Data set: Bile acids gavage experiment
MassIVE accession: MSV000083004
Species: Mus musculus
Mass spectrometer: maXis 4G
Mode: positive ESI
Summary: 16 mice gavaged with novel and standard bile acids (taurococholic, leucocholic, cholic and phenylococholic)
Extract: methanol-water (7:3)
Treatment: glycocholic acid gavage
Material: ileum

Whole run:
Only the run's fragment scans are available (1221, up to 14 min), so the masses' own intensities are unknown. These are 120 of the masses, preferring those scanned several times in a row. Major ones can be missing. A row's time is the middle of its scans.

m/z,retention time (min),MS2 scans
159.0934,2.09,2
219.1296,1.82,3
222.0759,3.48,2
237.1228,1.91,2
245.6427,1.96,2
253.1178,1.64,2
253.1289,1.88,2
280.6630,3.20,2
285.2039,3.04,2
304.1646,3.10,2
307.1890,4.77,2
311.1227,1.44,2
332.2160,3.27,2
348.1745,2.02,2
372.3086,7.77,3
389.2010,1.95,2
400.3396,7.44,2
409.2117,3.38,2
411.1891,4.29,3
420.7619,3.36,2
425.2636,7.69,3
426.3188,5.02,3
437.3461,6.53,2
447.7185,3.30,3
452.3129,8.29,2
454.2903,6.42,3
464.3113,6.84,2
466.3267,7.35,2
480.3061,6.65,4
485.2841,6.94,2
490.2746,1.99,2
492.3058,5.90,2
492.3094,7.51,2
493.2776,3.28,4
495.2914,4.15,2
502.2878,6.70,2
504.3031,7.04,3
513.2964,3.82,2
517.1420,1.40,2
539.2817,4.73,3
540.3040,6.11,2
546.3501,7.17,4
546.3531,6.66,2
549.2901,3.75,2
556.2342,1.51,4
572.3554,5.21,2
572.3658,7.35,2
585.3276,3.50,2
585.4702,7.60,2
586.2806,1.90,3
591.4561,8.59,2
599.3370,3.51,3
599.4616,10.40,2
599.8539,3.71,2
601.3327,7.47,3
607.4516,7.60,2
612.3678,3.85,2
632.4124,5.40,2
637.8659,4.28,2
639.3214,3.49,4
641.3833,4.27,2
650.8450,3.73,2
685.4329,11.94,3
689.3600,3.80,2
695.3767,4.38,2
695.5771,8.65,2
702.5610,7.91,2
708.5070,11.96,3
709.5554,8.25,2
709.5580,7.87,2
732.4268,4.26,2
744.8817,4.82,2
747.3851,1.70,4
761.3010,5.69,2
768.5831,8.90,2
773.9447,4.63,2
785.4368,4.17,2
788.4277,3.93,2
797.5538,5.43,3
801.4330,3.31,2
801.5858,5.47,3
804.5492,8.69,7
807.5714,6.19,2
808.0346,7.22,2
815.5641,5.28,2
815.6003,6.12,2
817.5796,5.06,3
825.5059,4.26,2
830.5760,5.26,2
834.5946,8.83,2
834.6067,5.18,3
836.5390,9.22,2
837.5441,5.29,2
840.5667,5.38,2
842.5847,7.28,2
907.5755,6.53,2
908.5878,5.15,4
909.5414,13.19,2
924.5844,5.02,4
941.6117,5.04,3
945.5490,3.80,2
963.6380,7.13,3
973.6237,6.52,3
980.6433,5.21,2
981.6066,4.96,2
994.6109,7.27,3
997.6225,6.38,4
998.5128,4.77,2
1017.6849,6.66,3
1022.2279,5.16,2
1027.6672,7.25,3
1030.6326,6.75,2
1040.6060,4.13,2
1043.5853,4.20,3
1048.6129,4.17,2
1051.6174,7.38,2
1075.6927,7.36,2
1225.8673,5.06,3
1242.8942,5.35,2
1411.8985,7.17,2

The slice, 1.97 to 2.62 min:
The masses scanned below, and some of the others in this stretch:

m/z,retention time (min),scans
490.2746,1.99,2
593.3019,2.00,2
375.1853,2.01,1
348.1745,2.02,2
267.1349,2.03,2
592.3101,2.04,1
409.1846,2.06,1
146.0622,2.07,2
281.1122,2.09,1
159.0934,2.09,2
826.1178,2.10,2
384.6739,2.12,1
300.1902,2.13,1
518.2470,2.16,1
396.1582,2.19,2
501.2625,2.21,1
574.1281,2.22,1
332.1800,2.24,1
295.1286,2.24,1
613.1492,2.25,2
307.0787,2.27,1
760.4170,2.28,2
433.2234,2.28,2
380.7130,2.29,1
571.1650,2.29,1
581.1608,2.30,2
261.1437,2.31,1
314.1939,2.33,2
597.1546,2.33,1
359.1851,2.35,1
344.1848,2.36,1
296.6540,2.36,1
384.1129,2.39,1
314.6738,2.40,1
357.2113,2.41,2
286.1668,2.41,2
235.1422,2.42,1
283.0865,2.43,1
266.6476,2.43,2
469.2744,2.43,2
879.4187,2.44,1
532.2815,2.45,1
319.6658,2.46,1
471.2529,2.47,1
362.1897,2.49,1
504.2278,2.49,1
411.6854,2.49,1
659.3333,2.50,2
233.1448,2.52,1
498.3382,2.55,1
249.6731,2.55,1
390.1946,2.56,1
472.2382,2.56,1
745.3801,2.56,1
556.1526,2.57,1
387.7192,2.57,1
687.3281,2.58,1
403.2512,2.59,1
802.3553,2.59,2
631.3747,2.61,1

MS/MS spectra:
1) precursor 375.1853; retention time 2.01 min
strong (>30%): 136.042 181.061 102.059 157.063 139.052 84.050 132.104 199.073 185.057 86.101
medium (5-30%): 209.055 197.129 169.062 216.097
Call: C15H27N4O7+; most likely C15H26N4O7 as [M+H]+. No structure assigned.

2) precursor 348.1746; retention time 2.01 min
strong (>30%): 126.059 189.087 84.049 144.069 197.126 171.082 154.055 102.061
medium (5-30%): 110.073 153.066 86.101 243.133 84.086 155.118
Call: Tentative composition C14H26N3O7+. Some main peaks are unassigned, so the spectrum may be mixed.

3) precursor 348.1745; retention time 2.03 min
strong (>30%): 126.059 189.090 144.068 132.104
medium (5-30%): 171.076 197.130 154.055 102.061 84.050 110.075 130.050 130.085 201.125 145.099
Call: Tentative composition C14H26N3O7+. Some main peaks are unassigned, so the spectrum may be mixed.

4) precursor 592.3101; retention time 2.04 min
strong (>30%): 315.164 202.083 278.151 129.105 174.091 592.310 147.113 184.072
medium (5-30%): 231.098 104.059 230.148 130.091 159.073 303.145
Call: By mass alone: 147.113 C6H15N2O2+. Formula: undetermined. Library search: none.

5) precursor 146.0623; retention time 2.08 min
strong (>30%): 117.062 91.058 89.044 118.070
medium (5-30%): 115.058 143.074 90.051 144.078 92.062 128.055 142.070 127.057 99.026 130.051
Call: Tentative composition C6H12NOS+. This spectrum alone may not be enough to confirm it.

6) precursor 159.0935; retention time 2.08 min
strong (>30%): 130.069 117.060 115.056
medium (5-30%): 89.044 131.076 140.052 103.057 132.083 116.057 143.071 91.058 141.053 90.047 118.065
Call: Mass differences fit HCN to 132.083. Formula: undetermined. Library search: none.

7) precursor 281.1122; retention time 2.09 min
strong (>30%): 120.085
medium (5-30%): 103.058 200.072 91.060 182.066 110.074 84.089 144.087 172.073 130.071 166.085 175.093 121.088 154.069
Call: [M+H]+ of C13H16N2O5; probably Asp-Phe, NC(CC(=O)O)C(=O)NC(Cc1ccccc1)C(=O)O or a near isomer. Some main peaks are unassigned, so the spectrum may be mixed.

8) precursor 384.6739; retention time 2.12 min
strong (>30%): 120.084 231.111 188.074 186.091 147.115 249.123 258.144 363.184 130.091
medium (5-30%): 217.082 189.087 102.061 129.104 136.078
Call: Formula: undetermined. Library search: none.

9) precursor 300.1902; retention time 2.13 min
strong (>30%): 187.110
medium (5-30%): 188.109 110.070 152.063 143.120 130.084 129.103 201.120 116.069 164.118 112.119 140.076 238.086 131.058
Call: C14H26N3O4+; most likely C14H25N3O4 as [M+H]+. No structure assigned. (p = 0.78).
Structure candidates for C14H25N3O4 [M+H]+, most likely first: Leu-Pro-Ala, CC(C)CC(N)C(=O)N1CCCC1C(=O)NC(C)C(=O)O 20% | Ile-Ala-Pro, CCC(C)C(N)C(=O)NC(C)C(=O)N1CCCC1C(=O)O 9% | Ile-Pro-Ala, CCC(C)C(N)C(=O)N1CCCC1C(=O)NC(C)C(=O)O 7% | other 64%
Peaks: 187.110 C11H13N3+• | 164.118 C9H14N3+ (loss of C5H12O4) | 152.063 C12H8+• | 129.103 C6H13N2O+ (loss of C8H13NO3)

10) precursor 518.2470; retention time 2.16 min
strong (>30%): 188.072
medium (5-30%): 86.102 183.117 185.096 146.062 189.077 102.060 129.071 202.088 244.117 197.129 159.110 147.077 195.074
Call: By mass alone: 147.077 C5H11N2O3+, 129.071 C10H9+. Formula: undetermined. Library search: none.

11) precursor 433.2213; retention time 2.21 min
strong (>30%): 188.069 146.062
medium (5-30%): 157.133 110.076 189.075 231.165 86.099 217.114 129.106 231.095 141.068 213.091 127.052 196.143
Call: Tentative composition C25H29N4O3+. Some main peaks are unassigned, so the spectrum may be mixed.

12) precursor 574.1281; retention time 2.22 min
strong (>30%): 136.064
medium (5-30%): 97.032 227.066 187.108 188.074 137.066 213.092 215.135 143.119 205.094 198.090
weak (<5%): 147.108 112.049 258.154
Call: C19H25N7O12P+; most likely C19H24N7O12P as [M+H]+. No structure assigned. A better scan would help confirm this. (p = 0.76).
Structure candidates for C19H24N7O12P [M+H]+, most likely first: Nc1ncnc2c1ncn2C1OC(CO)C(OP(=O)(O)OCC2OC(n3ccc(=O)[nH]c3=O)C(O)C2O)C1O 28% | Uridylyladenosine, Nc1ncnc2c1ncn2C1OC(COP(=O)(O)OC2C(CO)OC(n3ccc(=O)[nH]c3=O)C2O)C(O)C1O 6% | Nc1ncnc2c1ncn2C1OC(CC2(CO)OC(n3ccc(=O)[nH]c3=O)C(O)C2OP(=O)(O)O)C(O)C1O 5% | Nc1ncnc2c1ncn2C1OC(CC2(n3ccc(=O)[nH]c3=O)OC(COP(=O)(O)O)C(O)C2O)C(O)C1O 3% | Nc1ncnc2c1ncn2C1OC(COP(=O)(O)OC2C(O)C(CO)OC2n2ccc(O)nc2=O)C(O)C1O 3% | other 55%
Peaks: 213.092 C14H13O2+ | 205.094 C6H13N4O4+ | 198.090 C6H17NO4P+ | 187.108 C8H15N2O3+ | 143.119 C7H15N2O+

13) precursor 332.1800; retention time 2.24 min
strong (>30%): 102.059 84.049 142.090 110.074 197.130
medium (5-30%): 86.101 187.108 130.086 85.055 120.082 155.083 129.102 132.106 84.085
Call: Tentative composition C14H26N3O6+. Some main peaks are unassigned, so the spectrum may be mixed.

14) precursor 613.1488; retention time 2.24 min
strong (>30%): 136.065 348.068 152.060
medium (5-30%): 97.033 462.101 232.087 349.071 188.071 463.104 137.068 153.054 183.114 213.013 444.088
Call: C20H26N10O11P+; most likely C20H25N10O11P as [M+H]+. No structure assigned. (p = 0.92).
Structure candidates for C20H25N10O11P [M+H]+, most likely first: Nc1nc2c(ncn2C2OC(CO)C(O)C2OP(=O)(O)OCC2OC(n3cnc4c(N)ncnc43)C(O)C2O)c(=O)[nH]1 24% | Nc1nc2c(ncn2C2OC(COP(=O)(O)OC3C(CO)OC(n4cnc5c(N)ncnc54)C3O)C(O)C2O)c(=O)[nH]1 17% | Nc1nc2c(ncn2C2OC(CO)C(OP(=O)(O)OCC3OC(n4cnc5c(N)ncnc54)C(O)C3O)C2O)c(=O)[nH]1 7% | Nc1nc2c(ncn2C2OC(COP(=O)(O)OCC3OC(n4cnc5c(N)ncnc54)C(O)C3O)C(O)C2O)c(=O)[nH]1 3% | other 49%
Peaks: 232.087 C15H10N3+

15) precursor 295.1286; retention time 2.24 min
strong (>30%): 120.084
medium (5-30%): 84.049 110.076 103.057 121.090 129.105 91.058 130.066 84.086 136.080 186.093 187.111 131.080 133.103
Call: Tentative composition C14H19N2O5+. A better scan would help confirm this. Some main peaks are unassigned, so the spectrum may be mixed.

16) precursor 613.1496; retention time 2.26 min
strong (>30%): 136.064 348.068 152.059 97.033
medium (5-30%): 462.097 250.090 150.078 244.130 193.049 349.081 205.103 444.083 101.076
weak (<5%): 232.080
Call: C20H26N10O11P+; most likely C20H25N10O11P as [M+H]+. No structure assigned. (p = 0.92). Class: Purine nucleotides.
Structure candidates for C20H25N10O11P [M+H]+, most likely first: Nc1nc2c(ncn2C2OC(CO)C(OP(=O)(O)OCC3OC(n4cnc5c(N)ncnc54)C(O)C3O)C2O)c(=O)[nH]1 14% | Nc1nc2c(ncn2C2OC(CO)C(O)C2OP(=O)(O)OCC2OC(n3cnc4c(N)ncnc43)C(O)C2O)c(=O)[nH]1 10% | Nc1nc2c(ncn2C2OC(COP(=O)(O)OC3C(CO)OC(n4cnc5c(N)ncnc54)C3O)C(O)C2O)c(=O)[nH]1 8% | other 68%
Peaks: 444.083 C17H15N7O6P+ (loss of C3H11N3O5) | 193.049 C4H10N4O3P+ | 150.078 C6H8N5+

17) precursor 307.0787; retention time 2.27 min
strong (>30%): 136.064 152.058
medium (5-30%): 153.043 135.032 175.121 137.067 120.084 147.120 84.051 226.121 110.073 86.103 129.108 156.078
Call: Ranked ion formulas (unconfirmed): C9H16N4O6P+, score 0.11. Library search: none.

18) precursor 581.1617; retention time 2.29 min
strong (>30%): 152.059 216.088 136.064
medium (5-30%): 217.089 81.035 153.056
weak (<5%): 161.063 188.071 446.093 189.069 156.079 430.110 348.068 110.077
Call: C20H26N10O9P+; most likely C20H25N10O9P as [M+H]+. No structure assigned. (p = 0.79).
Structure candidates for C20H25N10O9P [M+H]+, most likely first: Nc1nc2c(ncn2C2CC(O)C(COP(=O)(O)OC3CC(n4cnc5c(N)ncnc54)OC3CO)O2)c(=O)[nH]1 25% | Nc1nc2c(ncn2C2CC(O)C(COP(=O)(O)OCC3OC(n4cnc5c(N)ncnc54)CC3O)O2)c(=O)[nH]1 20% | Nc1nc2c(ncn2C2CC(OP(=O)(O)OCC3OC(n4cnc5c(N)ncnc54)CC3O)C(CO)O2)c(=O)[nH]1 6% | Nc1nc2c(ncn2C2OC(CO)CC2OP(=O)(O)OCC2OC(n3cnc4c(N)ncnc43)CC2O)c(=O)[nH]1 4% | other 45%
Peaks: 188.071 C11H10NO2+ | 156.079 C4H15NO3P+

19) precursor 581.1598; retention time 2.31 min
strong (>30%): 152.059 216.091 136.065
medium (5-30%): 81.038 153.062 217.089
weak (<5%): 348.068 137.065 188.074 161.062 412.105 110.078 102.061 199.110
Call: C20H26N10O9P+; most likely C20H25N10O9P as [M+H]+. No structure assigned. (p = 0.79).
Structure candidates for C20H25N10O9P [M+H]+, most likely first: Nc1nc2c(ncn2C2CC(O)C(COP(=O)(O)OC3CC(n4cnc5c(N)ncnc54)OC3CO)O2)c(=O)[nH]1 25% | Nc1nc2c(ncn2C2CC(O)C(COP(=O)(O)OCC3OC(n4cnc5c(N)ncnc54)CC3O)O2)c(=O)[nH]1 20% | Nc1nc2c(ncn2C2CC(OP(=O)(O)OCC3OC(n4cnc5c(N)ncnc54)CC3O)C(CO)O2)c(=O)[nH]1 6% | Nc1nc2c(ncn2C2OC(CO)CC2OP(=O)(O)OCC2OC(n3cnc4c(N)ncnc43)CC2O)c(=O)[nH]1 4% | other 45%
Peaks: 412.105 C16H15N9O3P+ (loss of C4H11NO6)

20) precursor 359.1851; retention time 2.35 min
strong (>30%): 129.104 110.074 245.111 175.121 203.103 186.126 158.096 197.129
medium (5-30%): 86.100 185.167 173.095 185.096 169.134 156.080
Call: By mass alone: 169.134 C9H17N2O+, 158.096 C11H12N+, 156.080 C11H10N+. Formula: undetermined. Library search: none.

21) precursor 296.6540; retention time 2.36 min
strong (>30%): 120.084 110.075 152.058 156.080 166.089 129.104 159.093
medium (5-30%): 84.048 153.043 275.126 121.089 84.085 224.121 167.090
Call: Formula: undetermined. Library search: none.

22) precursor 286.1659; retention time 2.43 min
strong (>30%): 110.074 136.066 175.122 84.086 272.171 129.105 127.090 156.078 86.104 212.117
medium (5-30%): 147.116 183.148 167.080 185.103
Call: Formula: undetermined. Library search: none.

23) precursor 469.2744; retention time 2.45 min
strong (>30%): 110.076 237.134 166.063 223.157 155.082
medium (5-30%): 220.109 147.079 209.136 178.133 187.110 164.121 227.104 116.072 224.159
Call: Tentative composition C21H37N6O6+. (p = 0.66).
Peaks: 223.157 C13H21NO2+• | 220.109 C11H14N3O2+ | 187.110 C11H13N3+• | 166.063 C9H10O3+• | 155.082 C7H11N2O2+ | 147.079 C8H9N3+•

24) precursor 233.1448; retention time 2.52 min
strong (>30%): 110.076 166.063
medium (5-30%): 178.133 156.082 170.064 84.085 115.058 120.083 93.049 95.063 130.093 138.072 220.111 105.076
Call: Formula: undetermined. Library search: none.

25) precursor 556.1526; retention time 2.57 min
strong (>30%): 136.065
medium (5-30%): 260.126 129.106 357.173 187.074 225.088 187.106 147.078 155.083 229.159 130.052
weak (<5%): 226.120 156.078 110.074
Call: Tentative composition C20H27N7O10P+. (p = 0.66).
Structure candidates for C20H26N7O10P [M+H]+, most likely first: Cc1cn(C2CC(OP(=O)(O)OCC3OC(n4cnc5c(N)ncnc54)CC3O)C(CO)O2)c(=O)[nH]c1=O 40% | Cc1cn(C2CC(O)C(COP(=O)(O)OC3CC(n4cnc5c(N)ncnc54)OC3CO)O2)c(=O)[nH]c1=O 4% | Cc1c2n(c(=O)[nH]c1=O)COC(CO)(COP(=O)(O)OC1CC(n3cnc4c(N)ncnc43)OC1CO)C2 4% | other 52%
Peaks: 156.078 C4H15NO3P+ | 155.083 C5H16O3P+

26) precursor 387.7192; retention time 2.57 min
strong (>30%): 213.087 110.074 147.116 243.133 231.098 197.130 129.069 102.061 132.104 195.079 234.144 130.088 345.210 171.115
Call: Formula: undetermined. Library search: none.

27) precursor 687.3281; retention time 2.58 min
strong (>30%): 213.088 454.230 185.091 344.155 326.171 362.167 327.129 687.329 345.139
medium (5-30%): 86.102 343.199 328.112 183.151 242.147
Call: C28H47N8O12+; most likely C28H46N8O12 as [M+H]+. No structure assigned. (p = 0.88).
Peaks: 687.329 precursor | 344.155 C12H26NO10+ | 326.171 C15H24N3O5+ | 242.147 C6H20N5O5+

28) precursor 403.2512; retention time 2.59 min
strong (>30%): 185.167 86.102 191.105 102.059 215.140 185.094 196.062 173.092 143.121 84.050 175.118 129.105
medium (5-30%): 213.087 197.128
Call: By mass alone: 173.092 C7H13N2O3+. Formula: undetermined. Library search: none.

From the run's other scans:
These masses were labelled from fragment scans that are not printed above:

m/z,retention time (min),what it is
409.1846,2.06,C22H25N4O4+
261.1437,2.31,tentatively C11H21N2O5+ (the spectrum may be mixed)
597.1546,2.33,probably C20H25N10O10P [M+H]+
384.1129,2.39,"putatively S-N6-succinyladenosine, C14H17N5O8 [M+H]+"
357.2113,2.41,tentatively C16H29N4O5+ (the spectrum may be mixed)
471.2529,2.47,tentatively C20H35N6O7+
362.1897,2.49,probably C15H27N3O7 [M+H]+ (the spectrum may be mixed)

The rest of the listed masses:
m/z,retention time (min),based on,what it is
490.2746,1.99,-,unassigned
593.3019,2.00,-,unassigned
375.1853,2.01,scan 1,probably C15H26N4O7 [M+H]+
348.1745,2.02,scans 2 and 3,tentatively C14H26N3O7+ (the spectrum may be mixed)
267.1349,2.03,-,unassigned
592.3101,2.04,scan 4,unassigned
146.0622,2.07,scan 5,tentatively C6H12NOS+
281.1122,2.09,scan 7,"likely Asp-Phe or an isomer, C13H16N2O5 [M+H]+ (the spectrum may be mixed)"
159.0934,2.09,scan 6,unassigned
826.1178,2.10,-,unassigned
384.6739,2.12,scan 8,unassigned
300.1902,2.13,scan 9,probably C14H25N3O4 [M+H]+
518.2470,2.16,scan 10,unassigned
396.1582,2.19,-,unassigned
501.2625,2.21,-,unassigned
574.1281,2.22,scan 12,probably C19H24N7O12P [M+H]+
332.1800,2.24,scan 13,tentatively C14H26N3O6+ (the spectrum may be mixed)
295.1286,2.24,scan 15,tentatively C14H19N2O5+ (the spectrum may be mixed)
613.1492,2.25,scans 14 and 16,probably C20H25N10O11P [M+H]+
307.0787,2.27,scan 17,unassigned
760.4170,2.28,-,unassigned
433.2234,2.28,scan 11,tentatively C25H29N4O3+ (the spectrum may be mixed)
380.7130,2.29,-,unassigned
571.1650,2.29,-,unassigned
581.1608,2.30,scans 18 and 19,probably C20H25N10O9P [M+H]+
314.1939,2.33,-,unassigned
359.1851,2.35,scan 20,unassigned
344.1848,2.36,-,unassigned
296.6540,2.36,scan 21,unassigned
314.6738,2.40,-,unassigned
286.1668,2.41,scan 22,unassigned
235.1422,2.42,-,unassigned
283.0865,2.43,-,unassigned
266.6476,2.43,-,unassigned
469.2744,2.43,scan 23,tentatively C21H37N6O6+
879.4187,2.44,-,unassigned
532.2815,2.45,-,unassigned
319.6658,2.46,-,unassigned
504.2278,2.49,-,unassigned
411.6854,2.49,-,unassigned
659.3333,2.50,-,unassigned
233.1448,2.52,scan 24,unassigned
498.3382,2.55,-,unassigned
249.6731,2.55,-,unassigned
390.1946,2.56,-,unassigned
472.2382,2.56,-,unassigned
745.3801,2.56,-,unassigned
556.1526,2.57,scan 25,tentatively C20H27N7O10P+
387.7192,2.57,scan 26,unassigned
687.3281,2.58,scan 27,probably C28H46N8O12 [M+H]+
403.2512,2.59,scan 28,unassigned
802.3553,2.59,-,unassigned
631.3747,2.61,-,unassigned